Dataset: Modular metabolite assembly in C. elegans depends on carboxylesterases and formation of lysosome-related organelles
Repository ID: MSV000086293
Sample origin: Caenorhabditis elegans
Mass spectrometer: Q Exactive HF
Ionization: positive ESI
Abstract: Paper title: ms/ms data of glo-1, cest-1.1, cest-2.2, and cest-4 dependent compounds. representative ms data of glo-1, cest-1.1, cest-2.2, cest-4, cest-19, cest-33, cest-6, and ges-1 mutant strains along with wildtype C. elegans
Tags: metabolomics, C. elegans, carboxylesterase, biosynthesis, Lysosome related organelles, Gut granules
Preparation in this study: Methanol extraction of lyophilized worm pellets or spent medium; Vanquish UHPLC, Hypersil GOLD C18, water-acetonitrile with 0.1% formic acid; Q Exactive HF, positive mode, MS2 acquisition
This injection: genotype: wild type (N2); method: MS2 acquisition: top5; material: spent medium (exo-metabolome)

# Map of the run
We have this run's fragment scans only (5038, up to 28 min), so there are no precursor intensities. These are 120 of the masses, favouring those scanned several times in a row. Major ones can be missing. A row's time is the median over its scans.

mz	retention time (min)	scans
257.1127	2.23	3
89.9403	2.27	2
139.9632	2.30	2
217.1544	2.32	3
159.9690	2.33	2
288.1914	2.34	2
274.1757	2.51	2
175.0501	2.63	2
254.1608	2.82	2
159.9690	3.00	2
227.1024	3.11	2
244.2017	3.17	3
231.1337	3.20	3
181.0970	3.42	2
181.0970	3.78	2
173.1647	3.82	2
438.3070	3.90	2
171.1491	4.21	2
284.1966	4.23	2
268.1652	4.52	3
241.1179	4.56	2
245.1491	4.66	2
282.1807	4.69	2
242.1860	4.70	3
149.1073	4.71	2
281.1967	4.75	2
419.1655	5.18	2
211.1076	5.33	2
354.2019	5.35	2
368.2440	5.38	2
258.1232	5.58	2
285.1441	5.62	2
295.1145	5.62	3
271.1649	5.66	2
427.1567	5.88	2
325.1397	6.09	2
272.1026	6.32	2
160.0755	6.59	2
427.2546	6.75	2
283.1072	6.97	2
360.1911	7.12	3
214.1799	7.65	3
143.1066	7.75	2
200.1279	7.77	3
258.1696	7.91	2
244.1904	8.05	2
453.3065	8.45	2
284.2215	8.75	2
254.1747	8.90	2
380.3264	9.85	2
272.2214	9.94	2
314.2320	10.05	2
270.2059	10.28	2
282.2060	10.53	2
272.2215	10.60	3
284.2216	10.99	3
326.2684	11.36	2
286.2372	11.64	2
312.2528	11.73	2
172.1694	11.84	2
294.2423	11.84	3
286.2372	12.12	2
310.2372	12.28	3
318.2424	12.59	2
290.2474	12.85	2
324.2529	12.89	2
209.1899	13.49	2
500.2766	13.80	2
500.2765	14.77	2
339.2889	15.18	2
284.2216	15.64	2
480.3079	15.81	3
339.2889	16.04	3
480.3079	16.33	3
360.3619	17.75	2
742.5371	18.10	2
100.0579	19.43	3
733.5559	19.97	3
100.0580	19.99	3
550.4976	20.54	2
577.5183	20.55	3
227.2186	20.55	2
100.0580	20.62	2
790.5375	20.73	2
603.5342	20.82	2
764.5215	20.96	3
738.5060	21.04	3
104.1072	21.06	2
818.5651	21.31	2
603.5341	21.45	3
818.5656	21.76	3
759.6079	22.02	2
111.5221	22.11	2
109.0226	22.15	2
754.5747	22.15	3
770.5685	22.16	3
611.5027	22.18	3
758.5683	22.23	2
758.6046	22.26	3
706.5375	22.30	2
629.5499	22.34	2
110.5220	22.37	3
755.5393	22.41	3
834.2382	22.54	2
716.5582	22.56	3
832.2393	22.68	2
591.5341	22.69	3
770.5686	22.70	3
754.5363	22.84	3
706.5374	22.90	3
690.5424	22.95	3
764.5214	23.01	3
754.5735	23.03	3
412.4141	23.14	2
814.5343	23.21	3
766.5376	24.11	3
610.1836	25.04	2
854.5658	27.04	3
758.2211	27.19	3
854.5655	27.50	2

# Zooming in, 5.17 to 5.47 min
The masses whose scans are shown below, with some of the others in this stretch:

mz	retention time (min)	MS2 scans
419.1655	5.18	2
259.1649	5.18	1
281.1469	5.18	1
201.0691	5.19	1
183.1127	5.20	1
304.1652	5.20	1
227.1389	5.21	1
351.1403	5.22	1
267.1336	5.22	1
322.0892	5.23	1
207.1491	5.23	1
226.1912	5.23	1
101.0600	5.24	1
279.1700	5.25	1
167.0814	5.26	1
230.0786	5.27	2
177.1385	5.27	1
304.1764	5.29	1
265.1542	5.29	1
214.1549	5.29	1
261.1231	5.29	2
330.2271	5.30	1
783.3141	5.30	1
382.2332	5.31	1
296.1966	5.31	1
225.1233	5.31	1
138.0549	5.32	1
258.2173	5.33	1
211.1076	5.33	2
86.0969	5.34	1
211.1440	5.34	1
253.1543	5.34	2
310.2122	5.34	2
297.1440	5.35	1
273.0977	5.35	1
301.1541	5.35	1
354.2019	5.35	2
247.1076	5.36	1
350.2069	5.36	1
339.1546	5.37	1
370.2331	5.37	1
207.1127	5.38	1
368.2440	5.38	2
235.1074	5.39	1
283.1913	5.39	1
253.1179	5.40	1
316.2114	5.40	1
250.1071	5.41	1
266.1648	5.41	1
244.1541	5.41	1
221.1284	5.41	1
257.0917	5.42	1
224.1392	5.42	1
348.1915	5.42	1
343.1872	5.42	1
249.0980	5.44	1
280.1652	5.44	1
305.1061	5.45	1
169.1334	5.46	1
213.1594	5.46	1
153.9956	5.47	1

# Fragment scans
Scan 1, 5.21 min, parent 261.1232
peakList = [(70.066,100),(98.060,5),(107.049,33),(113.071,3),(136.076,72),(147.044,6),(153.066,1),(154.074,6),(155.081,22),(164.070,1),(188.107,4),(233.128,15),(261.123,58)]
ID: cyclo(tyrosyl-prolyl), C14H16N2O3, [M+H]+, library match (level 2). SMILES O=C1C(Cc2ccc(O)cc2)N=C(O)C2CCCN12. Class: Carboxylic acids and derivatives.
Peaks: 261.123 = precursor | 233.128 = C13H17N2O2+ (loss of CO) | 188.107 = C12H14NO+ (loss of C2H3NO2) | 155.081 = C7H11N2O2+ from *C1N=C(O)C2CCCN2C1=O | 147.044 = C9H7O2+ | 136.076 = C8H10NO+ tyrosine immonium | 113.071 = C5H9N2O+ | 107.049 = C7H7O+ hydroxybenzyl | 98.060 = C5H8NO+ | 70.066 = C4H8N+ pyrrolinium (proline/pyrrolidine immonium)

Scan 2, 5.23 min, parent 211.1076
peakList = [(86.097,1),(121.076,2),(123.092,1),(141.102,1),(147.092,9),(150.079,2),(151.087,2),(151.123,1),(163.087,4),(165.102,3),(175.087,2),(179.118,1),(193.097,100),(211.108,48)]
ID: Likely formula C10H14N2O3 ([M+H]+, ion C10H15N2O3+).
Peaks: 211.108 = precursor | 193.097 = C10H13N2O2+ (loss of H2O) | 163.087 = C9H11N2O+ (loss of CH4O2) | 147.092 = C9H11N2+ (loss of CH2O2 + H2O)

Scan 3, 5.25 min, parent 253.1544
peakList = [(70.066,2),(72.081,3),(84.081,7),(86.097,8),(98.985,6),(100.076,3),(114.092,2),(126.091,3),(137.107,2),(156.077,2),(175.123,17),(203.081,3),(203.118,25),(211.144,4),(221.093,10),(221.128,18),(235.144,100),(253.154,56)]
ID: Likely formula C13H20N2O3 ([M+H]+, ion C13H21N2O3+).
Peaks: 253.154 = precursor | 235.144 = C13H19N2O2+ (loss of H2O) | 203.118 = C12H15N2O+ | 175.123 = C11H15N2+ (loss of C2H6O3) | 86.097 = C5H12N+ | 84.081 = C5H10N+

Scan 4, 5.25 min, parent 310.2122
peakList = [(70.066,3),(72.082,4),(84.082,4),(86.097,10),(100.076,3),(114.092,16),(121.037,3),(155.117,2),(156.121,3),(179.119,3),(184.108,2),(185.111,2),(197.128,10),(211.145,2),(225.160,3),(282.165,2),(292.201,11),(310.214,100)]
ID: Composition C16H28N3O3+; not identified further.
Peaks: 310.214 = precursor | 225.160 = C12H21N2O2+ (loss of C4H7NO) | 211.145 = C11H19N2O2+ (loss of C5H9NO) | 197.128 = C10H17N2O2+ | 184.108 = C8H14N3O2+ | 179.119 = C10H15N2O+ | 114.092 = C6H12NO+ | 100.076 = C5H10NO+ | 86.097 = C5H12N+ | 84.082 = C5H10N+ | 72.082 = C4H10N+ | 70.066 = C4H8N+

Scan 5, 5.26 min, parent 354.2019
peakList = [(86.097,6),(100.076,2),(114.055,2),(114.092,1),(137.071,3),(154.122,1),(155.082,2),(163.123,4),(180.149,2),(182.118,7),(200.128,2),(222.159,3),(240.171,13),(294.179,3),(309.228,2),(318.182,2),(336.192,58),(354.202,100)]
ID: Likely formula C17H27N3O5 ([M+H]+, ion C17H28N3O5+).

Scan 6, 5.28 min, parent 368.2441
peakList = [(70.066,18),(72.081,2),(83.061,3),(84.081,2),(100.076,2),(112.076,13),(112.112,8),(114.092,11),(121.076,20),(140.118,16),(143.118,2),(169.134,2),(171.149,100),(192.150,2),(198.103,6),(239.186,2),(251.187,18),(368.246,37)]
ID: Low-mass fragments fit 140.118 C7H14N3+, 121.076 C7H9N2+, 114.092 C6H12NO+, 112.112 C7H14N+, 112.076 C6H10NO+, 70.066 C4H8N+. Often a marker: 70.066 (proline immonium); isomers are possible. No confident formula. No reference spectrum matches.

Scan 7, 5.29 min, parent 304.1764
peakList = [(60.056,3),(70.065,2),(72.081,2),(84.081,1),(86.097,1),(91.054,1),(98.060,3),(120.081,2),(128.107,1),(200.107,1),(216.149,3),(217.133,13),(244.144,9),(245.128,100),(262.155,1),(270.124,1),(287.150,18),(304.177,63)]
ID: Tentatively N=C(N)NCCCC1NC(=O)C(Cc2ccccc2)NC1=O or a related isomer (C15H21N5O2, [M+H]+). Likely class: Carboxylic acids and derivatives.
Peaks: 304.177 = precursor | 217.133 = C13H17N2O+ (loss of C2H5N3O)

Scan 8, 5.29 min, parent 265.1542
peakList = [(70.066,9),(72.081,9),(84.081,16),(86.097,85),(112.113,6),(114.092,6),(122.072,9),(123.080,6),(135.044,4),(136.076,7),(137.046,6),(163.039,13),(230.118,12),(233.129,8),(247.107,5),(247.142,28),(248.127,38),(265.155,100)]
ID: Likely formula C14H20N2O3 ([M+H]+, ion C14H21N2O3+).
Possible structures for C14H20N2O3 [M+H]+ (probability): 0.22 Propacetamol, CCN(CC)CC(=O)Oc1ccc(NC(C)=O)cc1 | 0.78 not listed
Peaks: 265.155 = precursor | 233.129 = C13H17N2O2+ (loss of CH4O) | 230.118 = C14H16NO2+ (loss of H2O + NH3) | 163.039 = C9H7O3+ | 136.076 = C8H10NO+ | 135.044 = C8H7O2+ | 114.092 = C6H12NO+ | 112.113 = C7H14N+ | 86.097 = C5H12N+ | 84.081 = C5H10N+ | 72.081 = C4H10N+ | 70.066 = C4H8N+

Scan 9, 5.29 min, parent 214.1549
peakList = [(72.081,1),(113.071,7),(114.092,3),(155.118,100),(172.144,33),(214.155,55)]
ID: Likely formula C10H19N3O2 ([M+H]+, ion C10H20N3O2+).
Possible structures for C10H19N3O2 [M+H]+ (probability): 0.13 CC(=O)NCCCCN1CCCNC1=O (in silico) | 0.87 not listed
Peaks: 214.155 = precursor | 172.144 = C8H18N3O+ (loss of C2H2O) | 155.118 = C8H15N2O+ (loss of C2H5NO) | 113.071 = C5H9N2O+

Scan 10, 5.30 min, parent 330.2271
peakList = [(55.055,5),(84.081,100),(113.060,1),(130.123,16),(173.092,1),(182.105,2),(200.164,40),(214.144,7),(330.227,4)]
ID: Composition C17H32NO5+; not identified further.
Peaks: 330.227 = precursor | 214.144 = C11H20NO3+ | 200.164 = C11H22NO2+ | 130.123 = C7H16NO+ | 84.081 = C5H10N+ | 55.055 = C4H7+

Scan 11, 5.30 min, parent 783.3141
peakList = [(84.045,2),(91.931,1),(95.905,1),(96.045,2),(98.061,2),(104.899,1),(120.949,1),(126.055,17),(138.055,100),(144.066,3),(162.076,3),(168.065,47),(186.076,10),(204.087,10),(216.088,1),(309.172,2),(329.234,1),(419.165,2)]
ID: Low-mass fragments fit 138.055 C7H8NO2+, 126.055 C6H8NO2+. No confident formula. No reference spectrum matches.

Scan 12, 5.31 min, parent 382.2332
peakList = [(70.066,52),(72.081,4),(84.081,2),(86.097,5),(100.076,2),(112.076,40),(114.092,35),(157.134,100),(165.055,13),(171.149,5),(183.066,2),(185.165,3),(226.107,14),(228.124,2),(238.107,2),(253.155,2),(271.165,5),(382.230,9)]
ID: Best ion formula, uncertain: C19H32N3O5+.
Peaks: 271.165 = C13H23N2O4+ | 226.107 = C11H16NO4+ | 171.149 = C9H19N2O+ | 165.055 = C9H9O3+ | 157.134 = C8H17N2O+ | 114.092 = C6H12NO+ | 112.076 = C6H10NO+ | 86.097 = C5H12N+ | 70.066 = C4H8N+

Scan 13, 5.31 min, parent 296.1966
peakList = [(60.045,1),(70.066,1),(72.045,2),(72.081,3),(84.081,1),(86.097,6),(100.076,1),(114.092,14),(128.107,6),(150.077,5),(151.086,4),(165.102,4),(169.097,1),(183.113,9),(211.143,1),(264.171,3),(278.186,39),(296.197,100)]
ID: Likely formula C15H25N3O3 ([M+H]+, ion C15H26N3O3+).
Peaks: 296.197 = precursor | 278.186 = C15H24N3O2+ (loss of H2O) | 264.171 = C14H22N3O2+ (loss of CH4O) | 183.113 = C9H15N2O2+ | 165.102 = C9H13N2O+ | 151.086 = C8H11N2O+ | 128.107 = C7H14NO+ | 114.092 = C6H12NO+ | 86.097 = C5H12N+ | 72.081 = C4H10N+ | 72.045 = C3H6NO+

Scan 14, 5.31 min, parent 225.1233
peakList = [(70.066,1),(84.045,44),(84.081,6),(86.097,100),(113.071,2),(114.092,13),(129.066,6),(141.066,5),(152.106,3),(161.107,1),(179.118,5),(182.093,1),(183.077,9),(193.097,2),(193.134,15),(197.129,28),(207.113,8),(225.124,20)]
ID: Composition C11H17N2O3+; not identified further.
Possible structures (probability): 0.14 Pyroglutamylleucine, CC(C)CC(NC(=O)C1CCC(=O)N1)C(=O)O as [M+H-H2O]+ | 0.13 CC(C)CC1NC(=O)C(CCC(=O)O)NC1=O as [M+H-H2O]+ | 0.03 CC(C)CC1NC(=O)C2CC(=O)CN2C1=O as [M+H]+ (in silico) | 0.70 not listed
Peaks: 225.124 = precursor | 207.113 = C11H15N2O2+ (loss of H2O) | 197.129 = C10H17N2O2+ (loss of CO) | 183.077 = C8H11N2O3+ (loss of C3H6) | 179.118 = C10H15N2O+ (loss of CH2O2) | 141.066 = C6H9N2O2+ (loss of C5H8O) | 129.066 = C5H9N2O2+ (loss of C6H8O) | 114.092 = C6H12NO+ | 86.097 = C5H12N+ | 84.081 = C5H10N+ | 84.045 = C4H6NO+

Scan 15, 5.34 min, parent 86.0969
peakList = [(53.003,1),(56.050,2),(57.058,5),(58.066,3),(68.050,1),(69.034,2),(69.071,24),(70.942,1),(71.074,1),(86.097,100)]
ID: Precursor loses NH3 to 69.071, C2H4 to 58.066. Low-mass fragments fit 69.071 C5H9+. No confident formula. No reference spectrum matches.

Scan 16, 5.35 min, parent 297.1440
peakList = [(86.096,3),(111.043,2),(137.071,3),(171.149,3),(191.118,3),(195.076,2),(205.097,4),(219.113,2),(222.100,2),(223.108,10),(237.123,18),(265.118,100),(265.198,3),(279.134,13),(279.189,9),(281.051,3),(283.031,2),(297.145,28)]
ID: Best ion formula, uncertain: C14H21N2O5+.

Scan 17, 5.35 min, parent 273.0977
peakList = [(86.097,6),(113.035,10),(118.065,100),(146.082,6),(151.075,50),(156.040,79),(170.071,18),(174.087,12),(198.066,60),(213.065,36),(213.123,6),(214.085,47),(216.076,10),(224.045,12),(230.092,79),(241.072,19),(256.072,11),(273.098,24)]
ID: Likely formula C13H12N4O3 ([M+H]+, ion C13H13N4O3+).
Peaks: 273.098 = precursor | 256.072 = C13H10N3O3+ (loss of NH3) | 241.072 = C12H9N4O2+ (loss of CH4O) | 230.092 = C12H12N3O2+ (loss of HNCO) | 216.076 = C11H10N3O2+ (loss of C2H3NO) | 214.085 = C11H10N4O+• | 198.066 = C11H8N3O+ (loss of C2H5NO2) | 170.071 = C10H8N3+ | 156.040 = C5H6N3O3+ | 151.075 = C9H11O2+ | 118.065 = C8H8N+ | 113.035 = C4H5N2O2+

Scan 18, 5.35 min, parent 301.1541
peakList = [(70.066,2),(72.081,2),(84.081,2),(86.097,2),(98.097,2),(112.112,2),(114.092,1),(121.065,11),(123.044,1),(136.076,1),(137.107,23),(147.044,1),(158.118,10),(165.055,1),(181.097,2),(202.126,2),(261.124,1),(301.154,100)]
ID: Likely formula C17H20N2O3 ([M+H]+, ion C17H21N2O3+).
Peaks: 301.154 = precursor | 261.124 = C14H17N2O3+ (loss of C3H4) | 181.097 = C9H13N2O2+ | 165.055 = C9H9O3+ | 158.118 = C8H16NO2+ | 147.044 = C9H7O2+ | 137.107 = C8H13N2+ | 136.076 = C8H10NO+ | 123.044 = C7H7O2+ | 121.065 = C8H9O+ | 114.092 = C6H12NO+ | 112.112 = C7H14N+ | 98.097 = C6H12N+ | 86.097 = C5H12N+ | 84.081 = C5H10N+ | 72.081 = C4H10N+ | 70.066 = C4H8N+

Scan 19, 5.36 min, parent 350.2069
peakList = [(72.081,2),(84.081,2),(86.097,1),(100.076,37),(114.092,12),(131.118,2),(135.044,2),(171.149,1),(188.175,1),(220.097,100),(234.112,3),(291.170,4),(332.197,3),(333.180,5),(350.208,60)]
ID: Likely formula C18H27N3O4 ([M+H]+, ion C18H28N3O4+).
Peaks: 350.208 = precursor | 220.097 = C12H14NO3+ | 114.092 = C6H12NO+ | 100.076 = C5H10NO+

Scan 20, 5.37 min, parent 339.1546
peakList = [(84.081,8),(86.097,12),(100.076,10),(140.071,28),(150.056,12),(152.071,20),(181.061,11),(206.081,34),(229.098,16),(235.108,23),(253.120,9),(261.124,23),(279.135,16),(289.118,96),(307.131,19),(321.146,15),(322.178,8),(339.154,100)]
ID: Likely formula C16H22N2O6 ([M+H]+, ion C16H23N2O6+).
Peaks: 339.154 = precursor | 321.146 = C16H21N2O5+ (loss of H2O) | 307.131 = C15H19N2O5+ (loss of CH4O) | 279.135 = C14H19N2O4+ (loss of C2H4O2) | 261.124 = C14H17N2O3+ (loss of C2H6O3) | 253.120 = C12H17N2O4+ (loss of C4H6O2) | 235.108 = C12H15N2O3+ | 229.098 = C13H13N2O2+ | 206.081 = C11H12NO3+ | 181.061 = C8H9N2O3+ | 152.071 = C8H10NO2+ | 150.056 = C8H8NO2+ | 140.071 = C7H10NO2+ | 100.076 = C5H10NO+ | 86.097 = C5H12N+ | 84.081 = C5H10N+

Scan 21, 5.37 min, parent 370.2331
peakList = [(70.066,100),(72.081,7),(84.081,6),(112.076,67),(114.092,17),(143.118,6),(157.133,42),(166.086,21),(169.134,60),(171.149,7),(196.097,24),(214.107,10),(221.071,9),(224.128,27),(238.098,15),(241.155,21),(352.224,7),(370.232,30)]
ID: Best ion formula, uncertain: C18H32N3O5+.
Peaks: 370.232 = precursor | 352.224 = C18H30N3O4+ (loss of H2O) | 241.155 = C12H21N2O3+ | 224.128 = C12H18NO3+ | 214.107 = C10H16NO4+ | 196.097 = C10H14NO3+ | 171.149 = C9H19N2O+ | 169.134 = C9H17N2O+ | 166.086 = C9H12NO2+ | 157.133 = C8H17N2O+ | 143.118 = C7H15N2O+ | 114.092 = C6H12NO+ | 112.076 = C6H10NO+ | 84.081 = C5H10N+ | 72.081 = C4H10N+ | 70.066 = C4H8N+

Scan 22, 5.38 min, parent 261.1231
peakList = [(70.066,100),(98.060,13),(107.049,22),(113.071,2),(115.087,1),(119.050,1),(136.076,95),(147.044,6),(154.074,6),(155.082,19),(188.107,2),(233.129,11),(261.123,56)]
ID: [M+H]+, C14H16N2O3, C12CCCN1C(=O)C(Cc1ccc(O)cc1)N=C2O, cyclo(tyrosyl-prolyl) [level 2].
Peaks: 261.123 = precursor | 233.129 = C13H17N2O2+ (loss of CO) | 188.107 = C12H14NO+ (loss of C2H3NO2) | 155.082 = C7H11N2O2+ from *C1N=C(O)C2CCCN2C1=O | 147.044 = C9H7O2+ | 136.076 = C8H10NO+ tyrosine immonium | 119.050 = C8H7O+ | 113.071 = C5H9N2O+ | 107.049 = C7H7O+ hydroxybenzyl | 98.060 = C5H8NO+ | 70.066 = C4H8N+ pyrrolinium (proline/pyrrolidine immonium)

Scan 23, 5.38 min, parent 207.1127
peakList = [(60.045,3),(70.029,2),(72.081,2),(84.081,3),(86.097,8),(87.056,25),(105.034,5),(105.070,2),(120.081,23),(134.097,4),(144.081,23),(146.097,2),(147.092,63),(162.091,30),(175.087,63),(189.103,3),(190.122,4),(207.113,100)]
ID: Composition C11H15N2O2+; not identified further. May be an in-source fragment.
Peaks: 207.113 = precursor | 189.103 = C11H13N2O+ (loss of H2O) | 175.087 = C10H11N2O+ (loss of CH4O) | 162.091 = C10H12NO+ (loss of CH3NO) | 147.092 = C9H11N2+ (loss of C2H4O2) | 144.081 = C10H10N+ (loss of CH5NO2) | 134.097 = C9H12N+ (loss of C2H3NO2) | 120.081 = C8H10N+ (loss of C3H5NO2) | 105.034 = C7H5O+ | 87.056 = C3H7N2O+ | 86.097 = C5H12N+ | 84.081 = C5H10N+ | 60.045 = C2H6NO+

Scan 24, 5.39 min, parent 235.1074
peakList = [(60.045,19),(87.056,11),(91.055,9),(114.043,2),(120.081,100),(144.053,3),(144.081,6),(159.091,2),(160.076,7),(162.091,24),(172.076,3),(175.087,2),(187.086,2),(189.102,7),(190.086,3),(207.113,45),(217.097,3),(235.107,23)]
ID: Composition C12H15N2O3+; not identified further.
Peaks: 235.107 = precursor | 207.113 = C11H15N2O2+ (loss of CO) | 189.102 = C11H13N2O+ (loss of CH2O2) | 162.091 = C10H12NO+ (loss of C2H3NO2) | 160.076 = C10H10NO+ (loss of C2H5NO2) | 144.081 = C10H10N+ (loss of C2H5NO3) | 120.081 = C8H10N+ | 91.055 = C7H7+ | 87.056 = C3H7N2O+ | 60.045 = C2H6NO+

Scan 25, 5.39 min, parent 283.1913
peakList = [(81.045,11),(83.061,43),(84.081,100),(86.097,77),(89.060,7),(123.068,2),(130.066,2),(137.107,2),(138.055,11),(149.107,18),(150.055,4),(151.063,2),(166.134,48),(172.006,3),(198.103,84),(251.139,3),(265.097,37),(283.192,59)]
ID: Best ion formula, uncertain: C17H23N4+.
Peaks: 283.192 = precursor | 198.103 = C12H12N3+ (loss of C5H11N) | 166.134 = C9H16N3+ | 149.107 = C9H13N2+ | 86.097 = C5H12N+ | 84.081 = C5H10N+ | 83.061 = C4H7N2+ | 81.045 = C4H5N2+

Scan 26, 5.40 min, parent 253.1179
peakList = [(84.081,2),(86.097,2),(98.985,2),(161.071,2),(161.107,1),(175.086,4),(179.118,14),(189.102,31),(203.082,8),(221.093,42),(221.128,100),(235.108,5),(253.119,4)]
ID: Likely formula C12H16N2O4 ([M+H]+, ion C12H17N2O4+).

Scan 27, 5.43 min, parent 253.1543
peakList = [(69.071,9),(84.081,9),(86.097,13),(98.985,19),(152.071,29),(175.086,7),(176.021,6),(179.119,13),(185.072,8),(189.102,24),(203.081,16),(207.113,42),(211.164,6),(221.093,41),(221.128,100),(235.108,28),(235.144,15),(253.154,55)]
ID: Likely formula C13H20N2O3 ([M+H]+, ion C13H21N2O3+). This scan alone may not settle the call.
Peaks: 253.154 = precursor | 221.128 = C12H17N2O2+ (loss of CH4O) | 207.113 = C11H15N2O2+ (loss of C2H6O) | 189.102 = C11H13N2O+ | 179.119 = C10H15N2O+ (loss of C3H6O2) | 175.086 = C10H11N2O+ | 152.071 = C8H10NO2+ | 86.097 = C5H12N+ | 84.081 = C5H10N+ | 69.071 = C5H9+

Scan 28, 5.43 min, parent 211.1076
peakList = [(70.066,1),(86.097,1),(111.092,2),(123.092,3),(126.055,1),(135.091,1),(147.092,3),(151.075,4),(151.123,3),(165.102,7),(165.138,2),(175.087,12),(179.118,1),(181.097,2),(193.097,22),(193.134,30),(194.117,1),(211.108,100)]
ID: Likely formula C10H14N2O3 ([M+H]+, ion C10H15N2O3+).
Peaks: 211.108 = precursor | 193.097 = C10H13N2O2+ (loss of H2O) | 181.097 = C9H13N2O2+ (loss of CH2O) | 175.087 = C10H11N2O+ (loss of 2 H2O) | 165.102 = C9H13N2O+ (loss of CH2O2) | 151.075 = C9H11O2+ (loss of CH4N2O) | 147.092 = C9H11N2+ (loss of CH2O2 + H2O) | 123.092 = C7H11N2+ (loss of C3H4O3) | 111.092 = C6H11N2+

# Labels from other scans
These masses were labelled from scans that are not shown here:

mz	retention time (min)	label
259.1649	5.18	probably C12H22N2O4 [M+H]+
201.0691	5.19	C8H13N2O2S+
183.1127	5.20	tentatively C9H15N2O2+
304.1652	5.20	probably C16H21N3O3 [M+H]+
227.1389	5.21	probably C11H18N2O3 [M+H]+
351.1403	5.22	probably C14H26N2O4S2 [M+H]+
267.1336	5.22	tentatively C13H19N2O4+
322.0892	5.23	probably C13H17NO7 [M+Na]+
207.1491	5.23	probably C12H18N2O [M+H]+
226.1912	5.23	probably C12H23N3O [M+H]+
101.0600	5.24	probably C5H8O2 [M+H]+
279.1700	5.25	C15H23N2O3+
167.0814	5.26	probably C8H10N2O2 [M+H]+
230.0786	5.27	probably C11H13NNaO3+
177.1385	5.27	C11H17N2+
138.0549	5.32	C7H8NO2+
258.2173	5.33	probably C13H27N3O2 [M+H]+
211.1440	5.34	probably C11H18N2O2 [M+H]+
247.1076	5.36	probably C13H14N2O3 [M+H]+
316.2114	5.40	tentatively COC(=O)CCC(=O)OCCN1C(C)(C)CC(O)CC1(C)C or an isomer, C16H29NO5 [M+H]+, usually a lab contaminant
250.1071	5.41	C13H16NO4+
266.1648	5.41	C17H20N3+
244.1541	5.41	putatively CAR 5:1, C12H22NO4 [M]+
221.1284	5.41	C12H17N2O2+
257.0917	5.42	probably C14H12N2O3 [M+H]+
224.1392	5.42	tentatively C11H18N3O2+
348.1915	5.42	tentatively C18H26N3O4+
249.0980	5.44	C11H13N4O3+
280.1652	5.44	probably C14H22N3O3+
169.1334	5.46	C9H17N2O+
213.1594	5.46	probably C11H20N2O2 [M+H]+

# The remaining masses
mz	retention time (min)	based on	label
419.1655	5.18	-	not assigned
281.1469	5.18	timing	probably [M+Na]+ of the molecule that gives 259.1649 (C12H22N2O4)
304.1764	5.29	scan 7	tentatively N=C(N)NCCCC1NC(=O)C(Cc2ccccc2)NC1=O or an isomer, C15H21N5O2 [M+H]+
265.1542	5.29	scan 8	probably C14H20N2O3 [M+H]+
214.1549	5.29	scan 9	probably C10H19N3O2 [M+H]+
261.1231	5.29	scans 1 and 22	putatively cyclo(tyrosyl-prolyl), C14H16N2O3 [M+H]+
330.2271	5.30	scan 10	C17H32NO5+
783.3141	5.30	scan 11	not assigned
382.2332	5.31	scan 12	tentatively C19H32N3O5+
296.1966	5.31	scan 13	probably C15H25N3O3 [M+H]+
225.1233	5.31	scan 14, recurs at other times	C11H17N2O3+ (perhaps background, or a peak's tail)
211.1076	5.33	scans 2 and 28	probably C10H14N2O3 [M+H]+
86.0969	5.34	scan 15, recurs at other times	not assigned (perhaps background, or a peak's tail)
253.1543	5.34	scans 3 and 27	probably C13H20N2O3 [M+H]+
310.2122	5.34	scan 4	C16H28N3O3+
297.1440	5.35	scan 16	tentatively C14H21N2O5+
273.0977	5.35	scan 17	probably C13H12N4O3 [M+H]+
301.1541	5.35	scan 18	probably C17H20N2O3 [M+H]+
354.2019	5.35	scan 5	probably C17H27N3O5 [M+H]+
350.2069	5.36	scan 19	probably C18H27N3O4 [M+H]+
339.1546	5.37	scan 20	probably C16H22N2O6 [M+H]+
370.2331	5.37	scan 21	tentatively C18H32N3O5+
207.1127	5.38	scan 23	C11H15N2O2+
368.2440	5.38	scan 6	not assigned
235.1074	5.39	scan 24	C12H15N2O3+
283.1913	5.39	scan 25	tentatively C17H23N4+
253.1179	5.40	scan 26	probably C12H16N2O4 [M+H]+
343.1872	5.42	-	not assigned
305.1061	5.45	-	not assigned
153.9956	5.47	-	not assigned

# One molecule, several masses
- At 5.18 min, 2 masses probably come from one molecule, C12H22N2O4: 259.1649 [M+H]+ and 281.1469 [M+Na]+.